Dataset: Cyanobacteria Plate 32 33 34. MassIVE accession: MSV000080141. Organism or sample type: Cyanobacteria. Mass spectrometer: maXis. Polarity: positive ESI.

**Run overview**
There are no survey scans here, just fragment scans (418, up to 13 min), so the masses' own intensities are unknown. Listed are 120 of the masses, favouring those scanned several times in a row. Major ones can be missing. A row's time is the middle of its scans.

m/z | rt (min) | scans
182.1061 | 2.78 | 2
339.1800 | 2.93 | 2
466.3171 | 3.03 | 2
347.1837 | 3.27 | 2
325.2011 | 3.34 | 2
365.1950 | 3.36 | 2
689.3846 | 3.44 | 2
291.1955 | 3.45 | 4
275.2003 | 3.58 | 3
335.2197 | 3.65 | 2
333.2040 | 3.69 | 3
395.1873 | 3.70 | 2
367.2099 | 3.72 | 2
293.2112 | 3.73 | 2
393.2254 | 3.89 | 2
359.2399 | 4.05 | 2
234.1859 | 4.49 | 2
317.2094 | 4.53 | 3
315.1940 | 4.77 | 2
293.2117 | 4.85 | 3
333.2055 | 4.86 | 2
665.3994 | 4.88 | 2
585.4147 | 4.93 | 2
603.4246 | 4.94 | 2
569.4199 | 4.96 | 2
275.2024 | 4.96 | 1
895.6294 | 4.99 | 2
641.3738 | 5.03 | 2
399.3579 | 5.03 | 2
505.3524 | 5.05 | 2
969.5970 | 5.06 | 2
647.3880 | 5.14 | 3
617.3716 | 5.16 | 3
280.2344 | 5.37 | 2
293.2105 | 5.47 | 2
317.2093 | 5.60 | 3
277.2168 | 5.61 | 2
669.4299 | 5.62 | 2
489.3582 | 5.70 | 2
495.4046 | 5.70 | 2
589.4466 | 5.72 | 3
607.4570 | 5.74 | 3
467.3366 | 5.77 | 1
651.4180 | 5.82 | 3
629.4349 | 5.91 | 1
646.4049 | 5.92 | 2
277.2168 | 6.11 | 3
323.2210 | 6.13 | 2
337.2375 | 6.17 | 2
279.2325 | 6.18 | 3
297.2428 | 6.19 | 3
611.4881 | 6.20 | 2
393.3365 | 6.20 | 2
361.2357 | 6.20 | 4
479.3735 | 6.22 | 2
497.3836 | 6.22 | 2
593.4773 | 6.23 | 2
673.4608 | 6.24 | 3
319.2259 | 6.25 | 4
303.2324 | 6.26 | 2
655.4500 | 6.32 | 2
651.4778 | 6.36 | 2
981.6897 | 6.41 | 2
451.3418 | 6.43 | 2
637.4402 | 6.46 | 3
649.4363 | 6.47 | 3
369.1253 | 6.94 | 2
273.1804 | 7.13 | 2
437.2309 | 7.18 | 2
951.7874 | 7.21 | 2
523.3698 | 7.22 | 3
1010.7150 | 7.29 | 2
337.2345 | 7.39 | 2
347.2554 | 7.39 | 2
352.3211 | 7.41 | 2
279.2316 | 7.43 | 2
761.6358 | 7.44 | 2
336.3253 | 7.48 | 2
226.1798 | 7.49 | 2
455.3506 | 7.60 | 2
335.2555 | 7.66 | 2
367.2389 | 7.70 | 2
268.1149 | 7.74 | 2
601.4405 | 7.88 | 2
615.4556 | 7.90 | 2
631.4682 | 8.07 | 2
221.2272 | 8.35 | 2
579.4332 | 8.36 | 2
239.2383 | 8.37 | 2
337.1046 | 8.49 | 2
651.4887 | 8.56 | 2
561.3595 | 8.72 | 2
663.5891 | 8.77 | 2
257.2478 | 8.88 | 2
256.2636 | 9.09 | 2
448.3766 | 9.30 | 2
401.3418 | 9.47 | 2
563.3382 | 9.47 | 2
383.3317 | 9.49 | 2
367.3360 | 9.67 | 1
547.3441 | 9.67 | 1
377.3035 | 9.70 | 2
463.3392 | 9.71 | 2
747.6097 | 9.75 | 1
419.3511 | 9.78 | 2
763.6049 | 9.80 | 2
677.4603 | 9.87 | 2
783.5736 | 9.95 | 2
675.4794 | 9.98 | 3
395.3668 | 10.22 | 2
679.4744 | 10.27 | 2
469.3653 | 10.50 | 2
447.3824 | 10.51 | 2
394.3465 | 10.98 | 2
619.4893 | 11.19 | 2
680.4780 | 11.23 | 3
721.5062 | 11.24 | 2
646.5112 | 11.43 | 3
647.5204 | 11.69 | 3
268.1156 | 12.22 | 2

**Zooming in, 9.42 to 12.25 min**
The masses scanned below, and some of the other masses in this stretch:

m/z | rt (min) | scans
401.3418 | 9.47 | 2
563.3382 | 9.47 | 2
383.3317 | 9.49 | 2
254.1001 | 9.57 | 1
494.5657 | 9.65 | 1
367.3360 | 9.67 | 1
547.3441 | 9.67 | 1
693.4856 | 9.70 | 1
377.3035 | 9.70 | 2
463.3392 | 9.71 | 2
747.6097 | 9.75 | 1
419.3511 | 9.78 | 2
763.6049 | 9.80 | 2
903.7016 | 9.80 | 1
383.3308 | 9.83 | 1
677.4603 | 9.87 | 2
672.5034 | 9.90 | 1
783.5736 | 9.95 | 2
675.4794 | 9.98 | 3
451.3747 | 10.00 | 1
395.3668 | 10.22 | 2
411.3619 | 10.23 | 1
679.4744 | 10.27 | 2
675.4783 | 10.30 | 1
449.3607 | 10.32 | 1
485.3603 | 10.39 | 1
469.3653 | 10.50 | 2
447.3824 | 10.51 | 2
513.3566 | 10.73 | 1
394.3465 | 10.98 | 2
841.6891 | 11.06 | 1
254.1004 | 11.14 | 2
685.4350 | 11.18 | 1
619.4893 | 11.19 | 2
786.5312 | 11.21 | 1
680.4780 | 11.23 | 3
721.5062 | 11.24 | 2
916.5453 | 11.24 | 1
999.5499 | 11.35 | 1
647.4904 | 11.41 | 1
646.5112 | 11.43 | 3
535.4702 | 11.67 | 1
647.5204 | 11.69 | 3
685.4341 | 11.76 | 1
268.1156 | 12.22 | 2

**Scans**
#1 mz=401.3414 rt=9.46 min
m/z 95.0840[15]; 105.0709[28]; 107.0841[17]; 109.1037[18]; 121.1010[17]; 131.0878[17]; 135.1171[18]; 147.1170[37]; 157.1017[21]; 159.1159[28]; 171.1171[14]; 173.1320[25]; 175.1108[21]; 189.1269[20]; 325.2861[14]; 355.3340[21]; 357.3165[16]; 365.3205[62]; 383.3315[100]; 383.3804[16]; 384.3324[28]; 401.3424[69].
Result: Composition C27H45O2+; not identified further.
Peak assignments: m/z 105.0709 C8H9+ | m/z 121.1010 C9H13+ | m/z 135.1171 C10H15+ | m/z 147.1170 C11H15+ | m/z 157.1017 C12H13+ | m/z 159.1159 C12H15+ | m/z 171.1171 C13H15+ | m/z 173.1320 C13H17+ | m/z 175.1108 C12H15O+ | m/z 189.1269 C13H17O+ | m/z 355.3340 C26H43+ | m/z 357.3165 C25H41O+ | m/z 365.3205 C27H41+ | m/z 383.3315 C27H43O+ | m/z 401.3424 precursor

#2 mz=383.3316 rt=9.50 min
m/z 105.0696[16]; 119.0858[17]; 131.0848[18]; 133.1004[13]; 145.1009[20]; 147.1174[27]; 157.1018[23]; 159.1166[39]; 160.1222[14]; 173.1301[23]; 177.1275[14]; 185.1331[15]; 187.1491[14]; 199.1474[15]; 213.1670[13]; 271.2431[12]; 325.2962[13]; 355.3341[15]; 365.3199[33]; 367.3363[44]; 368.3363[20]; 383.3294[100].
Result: Composition C27H43O+; not identified further.
Peak assignments: m/z 105.0696 C8H9+ | m/z 119.0858 C9H11+ | m/z 131.0848 C10H11+ | m/z 133.1004 C10H13+ | m/z 145.1009 C11H13+ | m/z 147.1174 C11H15+ | m/z 157.1018 C12H13+ | m/z 159.1166 C12H15+ | m/z 177.1275 C12H17O+ | m/z 185.1331 C14H17+ | m/z 187.1491 C14H19+ | m/z 199.1474 C15H19+ | m/z 271.2431 C20H31+ | m/z 355.3341 C26H43+ | m/z 365.3199 C27H41+ | m/z 383.3294 precursor

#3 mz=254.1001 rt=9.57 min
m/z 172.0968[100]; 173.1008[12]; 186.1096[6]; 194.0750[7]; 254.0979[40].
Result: Ion C10H17NNaO5+, likely [M+Na]+ of C10H17NO5; structure open. Likely class: Carboxylic acids and derivatives.
Possible structures for C10H17NO5 [M+Na]+ (probability): 2-[acetyl(2-acetyloxyethyl)amino]ethyl acetate, CC(=O)OCCN(CCOC(C)=O)C(C)=O, p=42% | (2-acetamido-3-acetyloxybutyl) acetate, CC(=O)NC(COC(C)=O)C(C)OC(C)=O, p=4% | CC(=O)OCC(COC(C)=O)N(C)C(C)=O (in silico), p=3% | not listed, p=51%
Peak assignments: m/z 172.0968 C8H14NO3+ | m/z 254.0979 precursor

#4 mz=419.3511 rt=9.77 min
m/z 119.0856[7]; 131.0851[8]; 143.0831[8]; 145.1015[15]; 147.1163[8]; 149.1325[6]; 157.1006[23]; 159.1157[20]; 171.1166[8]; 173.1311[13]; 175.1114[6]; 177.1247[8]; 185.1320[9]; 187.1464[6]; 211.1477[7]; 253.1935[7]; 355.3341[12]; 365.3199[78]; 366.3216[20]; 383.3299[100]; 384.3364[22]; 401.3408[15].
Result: Ion C27H47O3+, likely [M+H]+ of C27H46O3; structure open. Likely class: Steroids and steroid derivatives.
Peak assignments: m/z 119.0856 C9H11+ | m/z 131.0851 C10H11+ | m/z 145.1015 C11H13+ | m/z 147.1163 C11H15+ | m/z 149.1325 C11H17+ | m/z 157.1006 C12H13+ | m/z 159.1157 C12H15+ | m/z 171.1166 C13H15+ | m/z 175.1114 C12H15O+ | m/z 185.1320 C14H17+ | m/z 211.1477 C16H19+ | m/z 355.3341 C26H43+ | m/z 365.3199 C27H41+ | m/z 383.3299 C27H43O+ | m/z 384.3364 C27H44O+• | m/z 401.3408 C27H45O2+

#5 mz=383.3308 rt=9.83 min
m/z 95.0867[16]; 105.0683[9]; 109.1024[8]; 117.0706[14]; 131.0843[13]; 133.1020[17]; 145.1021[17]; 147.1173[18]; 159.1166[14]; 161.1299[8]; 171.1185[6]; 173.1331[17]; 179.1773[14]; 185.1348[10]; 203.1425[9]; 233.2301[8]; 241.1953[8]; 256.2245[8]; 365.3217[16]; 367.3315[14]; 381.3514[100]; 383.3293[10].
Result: Appears at about the same time as scan 4, and the two masses fit one molecule, C27H46O3, as [M+H]+ there and [M+H-2H2O]+ here. That would make the ion C27H43O+.

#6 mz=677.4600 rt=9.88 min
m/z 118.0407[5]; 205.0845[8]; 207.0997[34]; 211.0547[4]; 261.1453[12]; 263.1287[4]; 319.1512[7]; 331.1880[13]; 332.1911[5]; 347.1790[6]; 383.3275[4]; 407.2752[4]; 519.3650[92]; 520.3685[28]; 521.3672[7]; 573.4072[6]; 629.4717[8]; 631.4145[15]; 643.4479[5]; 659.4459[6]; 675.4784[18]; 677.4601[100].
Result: Neutral losses: C2H6O to 631.4145. No confident formula. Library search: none.

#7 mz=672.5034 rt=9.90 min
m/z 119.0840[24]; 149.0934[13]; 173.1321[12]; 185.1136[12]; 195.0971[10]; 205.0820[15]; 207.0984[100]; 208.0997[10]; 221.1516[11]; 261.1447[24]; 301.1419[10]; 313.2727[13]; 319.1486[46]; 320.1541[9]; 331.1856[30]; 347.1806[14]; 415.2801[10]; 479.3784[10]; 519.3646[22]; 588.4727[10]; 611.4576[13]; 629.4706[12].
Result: Small ions: 173.1321 C13H17+. No confident formula. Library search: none.

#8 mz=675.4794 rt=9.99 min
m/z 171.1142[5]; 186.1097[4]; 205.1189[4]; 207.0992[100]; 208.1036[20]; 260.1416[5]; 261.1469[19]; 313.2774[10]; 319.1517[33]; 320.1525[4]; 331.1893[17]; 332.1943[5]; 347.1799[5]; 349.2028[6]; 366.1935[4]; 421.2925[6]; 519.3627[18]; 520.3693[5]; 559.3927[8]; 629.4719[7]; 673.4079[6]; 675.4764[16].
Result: No confident formula. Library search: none.

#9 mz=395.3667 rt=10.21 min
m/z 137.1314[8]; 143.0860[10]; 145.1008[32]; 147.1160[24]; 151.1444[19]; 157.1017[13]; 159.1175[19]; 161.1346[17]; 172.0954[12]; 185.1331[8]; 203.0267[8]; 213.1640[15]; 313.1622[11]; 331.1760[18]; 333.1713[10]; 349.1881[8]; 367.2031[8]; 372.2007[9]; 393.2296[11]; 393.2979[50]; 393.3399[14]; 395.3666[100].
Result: Best ion formula, uncertain: C29H47+. This scan alone may not settle the call.

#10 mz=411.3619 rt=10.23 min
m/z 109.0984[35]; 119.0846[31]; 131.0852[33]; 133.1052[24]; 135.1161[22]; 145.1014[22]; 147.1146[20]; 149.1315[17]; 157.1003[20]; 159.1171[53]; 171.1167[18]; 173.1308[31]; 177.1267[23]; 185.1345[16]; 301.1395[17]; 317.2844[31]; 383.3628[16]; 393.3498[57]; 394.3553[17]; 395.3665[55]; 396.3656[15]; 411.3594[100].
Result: Composition C29H47O+; not identified further.
Peak assignments: m/z 119.0846 C9H11+ | m/z 131.0852 C10H11+ | m/z 135.1161 C10H15+ | m/z 145.1014 C11H13+ | m/z 149.1315 C11H17+ | m/z 157.1003 C12H13+ | m/z 159.1171 C12H15+ | m/z 171.1167 C13H15+ | m/z 177.1267 C12H17O+ | m/z 317.2844 C22H37O+ | m/z 393.3498 C29H45+ | m/z 411.3594 precursor

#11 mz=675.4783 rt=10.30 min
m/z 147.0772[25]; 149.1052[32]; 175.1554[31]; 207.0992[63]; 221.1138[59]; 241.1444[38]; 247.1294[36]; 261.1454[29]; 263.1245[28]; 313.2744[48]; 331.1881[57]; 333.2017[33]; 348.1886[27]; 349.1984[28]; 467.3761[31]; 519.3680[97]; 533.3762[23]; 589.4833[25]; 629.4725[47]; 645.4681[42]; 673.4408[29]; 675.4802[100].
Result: Neutral losses: CH2O to 645.4681, CH2O2 to 629.4725. No confident formula. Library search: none.

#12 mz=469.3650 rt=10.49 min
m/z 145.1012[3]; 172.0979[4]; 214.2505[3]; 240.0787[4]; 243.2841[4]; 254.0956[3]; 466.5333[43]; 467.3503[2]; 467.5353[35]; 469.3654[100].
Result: Composition C29H50NaO3+; not identified further. This ion alone may not settle the call.

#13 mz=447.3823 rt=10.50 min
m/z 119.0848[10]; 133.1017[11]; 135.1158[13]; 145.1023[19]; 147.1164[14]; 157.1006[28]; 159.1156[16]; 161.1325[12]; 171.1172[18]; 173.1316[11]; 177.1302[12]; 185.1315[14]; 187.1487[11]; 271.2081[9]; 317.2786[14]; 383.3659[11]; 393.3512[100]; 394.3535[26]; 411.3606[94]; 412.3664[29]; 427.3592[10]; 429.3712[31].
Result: Composition C29H51O3+; not identified further. Likely class: Steroids and steroid derivatives.
Peak assignments: m/z 119.0848 C9H11+ | m/z 133.1017 C10H13+ | m/z 135.1158 C10H15+ | m/z 147.1164 C11H15+ | m/z 157.1006 C12H13+ | m/z 159.1156 C12H15+ | m/z 161.1325 C12H17+ | m/z 171.1172 C13H15+ | m/z 173.1316 C13H17+ | m/z 185.1315 C14H17+ | m/z 187.1487 C14H19+ | m/z 383.3659 C28H47+ | m/z 393.3512 C29H45+ | m/z 411.3606 C29H47O+ | m/z 429.3712 C29H49O2+

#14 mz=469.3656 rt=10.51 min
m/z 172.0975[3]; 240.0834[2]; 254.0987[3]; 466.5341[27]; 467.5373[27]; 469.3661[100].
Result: Composition C29H50NaO3+; not identified further. This ion alone may not settle the call.

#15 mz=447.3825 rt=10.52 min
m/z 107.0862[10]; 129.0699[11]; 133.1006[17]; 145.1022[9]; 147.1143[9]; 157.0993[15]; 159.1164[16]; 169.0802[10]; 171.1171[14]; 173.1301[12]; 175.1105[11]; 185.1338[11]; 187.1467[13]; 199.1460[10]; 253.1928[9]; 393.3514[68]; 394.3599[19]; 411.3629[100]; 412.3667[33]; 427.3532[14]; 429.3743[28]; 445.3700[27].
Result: Ion C29H51O3+, likely [M+H]+ of C29H50O3; structure open. Likely class: Steroids and steroid derivatives.
Peak assignments: m/z 107.0862 C8H11+ | m/z 129.0699 C10H9+ | m/z 133.1006 C10H13+ | m/z 159.1164 C12H15+ | m/z 171.1171 C13H15+ | m/z 175.1105 C12H15O+ | m/z 187.1467 C14H19+ | m/z 393.3514 C29H45+ | m/z 394.3599 C29H46+• | m/z 411.3629 C29H47O+ | m/z 429.3743 C29H49O2+

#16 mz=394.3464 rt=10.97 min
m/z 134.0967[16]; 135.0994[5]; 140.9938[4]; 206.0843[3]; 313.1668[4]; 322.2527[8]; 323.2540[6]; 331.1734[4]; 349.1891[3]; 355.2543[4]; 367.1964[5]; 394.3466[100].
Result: Composition C28H44N+; not identified further. This scan alone may not settle the call.

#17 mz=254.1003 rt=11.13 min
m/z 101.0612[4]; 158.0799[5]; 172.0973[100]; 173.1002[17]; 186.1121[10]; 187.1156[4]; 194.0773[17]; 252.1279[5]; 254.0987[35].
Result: Ion C10H17NNaO5+, likely [M+Na]+ of C10H17NO5; structure open. This scan alone may not settle the call.
Possible structures for C10H17NO5 [M+Na]+ (probability): 2-[acetyl(2-acetyloxyethyl)amino]ethyl acetate, CC(=O)OCCN(CCOC(C)=O)C(C)=O, p=33% | not listed, p=67%
Peak assignments: m/z 172.0973 C8H14NO3+ | m/z 186.1121 C9H16NO3+ | m/z 254.0987 precursor

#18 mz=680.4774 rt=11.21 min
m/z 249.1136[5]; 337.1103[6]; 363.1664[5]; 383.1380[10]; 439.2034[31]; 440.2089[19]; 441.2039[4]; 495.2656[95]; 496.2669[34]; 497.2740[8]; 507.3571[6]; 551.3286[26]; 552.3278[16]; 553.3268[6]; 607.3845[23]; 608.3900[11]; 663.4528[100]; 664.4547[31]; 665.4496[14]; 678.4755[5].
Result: [M+NH4]+ of C42H63O4P, probably Tris(2,4-di-tert-butylphenyl)phosphate, CC(C)(C)c1ccc(OP(=O)(Oc2ccc(C(C)(C)C)cc2C(C)(C)C)Oc2ccc(C(C)(C)C)cc2C(C)(C)C)c(C(C)(C)C)c1. Likely class: Organic phosphoric acids and derivatives.
Possible structures for C42H63O4P [M+NH4]+ (probability): Tris(2,4-di-tert-butylphenyl)phosphate, CC(C)(C)c1ccc(OP(=O)(Oc2ccc(C(C)(C)C)cc2C(C)(C)C)Oc2ccc(C(C)(C)C)cc2C(C)(C)C)c(C(C)(C)C)c1, p=83% | not listed, p=17%
Peak assignments: m/z 383.1380 C22H24O4P+ | m/z 439.2034 C26H32O4P+ | m/z 440.2089 C26H33O4P+• | m/z 495.2656 C30H40O4P+ | m/z 507.3571 C30H52O4P+ | m/z 551.3286 C34H48O4P+ | m/z 608.3900 C37H55NO4P+ | m/z 663.4528 C42H64O4P+

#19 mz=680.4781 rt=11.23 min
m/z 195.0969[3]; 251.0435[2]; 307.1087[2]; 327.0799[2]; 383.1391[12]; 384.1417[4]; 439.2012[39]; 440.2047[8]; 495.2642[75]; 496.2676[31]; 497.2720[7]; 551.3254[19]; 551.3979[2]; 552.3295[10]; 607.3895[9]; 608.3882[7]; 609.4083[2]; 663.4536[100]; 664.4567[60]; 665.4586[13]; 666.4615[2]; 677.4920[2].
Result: [M+NH4]+ of C42H63O4P, probably Tris(2,4-di-tert-butylphenyl)phosphate, CC(C)(C)c1ccc(OP(=O)(Oc2ccc(C(C)(C)C)cc2C(C)(C)C)Oc2ccc(C(C)(C)C)cc2C(C)(C)C)c(C(C)(C)C)c1.
Possible structures for C42H63O4P [M+NH4]+ (probability): Tris(2,4-di-tert-butylphenyl)phosphate, CC(C)(C)c1ccc(OP(=O)(Oc2ccc(C(C)(C)C)cc2C(C)(C)C)Oc2ccc(C(C)(C)C)cc2C(C)(C)C)c(C(C)(C)C)c1, p=83% | not listed, p=17%
Peak assignments: m/z 383.1391 C22H24O4P+ | m/z 439.2012 C26H32O4P+ | m/z 495.2642 C30H40O4P+ | m/z 551.3254 C34H48O4P+ | m/z 607.3895 C38H56O4P+ | m/z 608.3882 C37H55NO4P+ | m/z 663.4536 C42H64O4P+ | m/z 664.4567 C42H65O4P+•

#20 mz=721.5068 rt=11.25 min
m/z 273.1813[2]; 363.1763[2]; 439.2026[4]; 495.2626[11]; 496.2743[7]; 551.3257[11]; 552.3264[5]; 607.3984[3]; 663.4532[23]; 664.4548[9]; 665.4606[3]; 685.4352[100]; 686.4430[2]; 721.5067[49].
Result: Best ion formula, uncertain: C44H70N2O4P+. This ion alone may not settle the call. Much of the strong signal is not assigned to this ion.

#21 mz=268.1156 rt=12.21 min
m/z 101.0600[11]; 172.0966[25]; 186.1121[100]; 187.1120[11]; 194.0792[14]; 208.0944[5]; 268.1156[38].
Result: Ion C11H19NNaO5+, likely [M+Na]+ of C11H19NO5; structure open. Likely class: Carboxylic acids and derivatives.
Possible structures for C11H19NO5 [M+Na]+ (probability): CCC(=O)OCCN(CCOC(C)=O)C(C)=O (in silico), p=11% | 2-[formyl(2-propanoyloxyethyl)amino]ethyl propanoate, CCC(=O)OCCN(C=O)CCOC(=O)CC, p=9% | not listed, p=80%
Peak assignments: m/z 101.0600 C5H9O2+ | m/z 172.0966 C8H14NO3+ | m/z 186.1121 C9H16NO3+ | m/z 194.0792 C8H13NNaO3+ | m/z 208.0944 C9H15NNaO3+ | m/z 268.1156 precursor

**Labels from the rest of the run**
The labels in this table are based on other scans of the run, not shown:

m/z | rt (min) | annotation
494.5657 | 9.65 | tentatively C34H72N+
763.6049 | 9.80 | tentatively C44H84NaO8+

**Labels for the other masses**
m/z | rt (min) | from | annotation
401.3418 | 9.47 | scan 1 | C27H45O2+
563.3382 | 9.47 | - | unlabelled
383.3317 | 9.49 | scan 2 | C27H43O+
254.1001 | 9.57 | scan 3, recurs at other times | probably C10H17NO5 [M+Na]+ (perhaps background, or a peak's tail)
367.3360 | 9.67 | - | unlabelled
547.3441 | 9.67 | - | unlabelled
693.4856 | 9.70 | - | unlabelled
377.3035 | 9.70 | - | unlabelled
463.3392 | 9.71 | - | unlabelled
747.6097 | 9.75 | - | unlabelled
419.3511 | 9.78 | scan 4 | probably C27H46O3 [M+H]+
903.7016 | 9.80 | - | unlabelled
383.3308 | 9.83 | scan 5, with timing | probably [M+H-2H2O]+ of the molecule that gives 419.3511 (C27H46O3)
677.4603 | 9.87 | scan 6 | unlabelled
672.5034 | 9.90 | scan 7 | unlabelled
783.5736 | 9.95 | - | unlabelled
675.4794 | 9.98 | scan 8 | unlabelled
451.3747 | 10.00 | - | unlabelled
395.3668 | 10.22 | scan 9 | tentatively C29H47+
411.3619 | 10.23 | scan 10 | C29H47O+
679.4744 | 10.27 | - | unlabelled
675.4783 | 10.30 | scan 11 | unlabelled
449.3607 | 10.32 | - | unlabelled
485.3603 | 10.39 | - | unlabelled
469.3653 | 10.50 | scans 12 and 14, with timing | probably [M+Na]+ of the molecule that gives 447.3824 (C29H50O3)
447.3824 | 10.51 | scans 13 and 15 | probably C29H50O3 [M+H]+
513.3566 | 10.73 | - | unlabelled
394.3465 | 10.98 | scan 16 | probably C28H44N+
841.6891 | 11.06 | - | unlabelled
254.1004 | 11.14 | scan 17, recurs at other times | probably C10H17NO5 [M+Na]+ (perhaps background, or a peak's tail)
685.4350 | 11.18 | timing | probably [M+Na]+ of the molecule that gives 680.4780 (likely Tris(2,4-di-tert-butylphenyl)phosphate), usually a lab contaminant
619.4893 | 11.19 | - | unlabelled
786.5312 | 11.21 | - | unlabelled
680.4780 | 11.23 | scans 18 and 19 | likely Tris(2,4-di-tert-butylphenyl)phosphate, C42H63O4P [M+NH4]+, usually a lab contaminant
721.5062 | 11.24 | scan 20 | tentatively C44H70N2O4P+ (the spectrum may be mixed)
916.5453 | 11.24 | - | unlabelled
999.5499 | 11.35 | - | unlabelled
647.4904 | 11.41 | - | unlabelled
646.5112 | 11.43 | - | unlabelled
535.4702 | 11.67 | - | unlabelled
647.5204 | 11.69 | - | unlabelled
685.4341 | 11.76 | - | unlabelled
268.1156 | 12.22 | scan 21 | probably C11H19NO5 [M+Na]+

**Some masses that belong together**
- At 9.78 min, 2 masses probably come from one molecule, C27H46O3: 419.3511 [M+H]+ and 383.3308 [M+H-2H2O]+.
- At 10.51 min, 2 masses probably come from one molecule, C29H50O3: 447.3824 [M+H]+ and 469.3653 [M+Na]+.
- At 11.23 min, 2 masses probably come from one molecule, likely Tris(2,4-di-tert-butylphenyl)phosphate (C42H63O4P), usually a lab contaminant: 680.4780 [M+NH4]+ and 685.4350 [M+Na]+.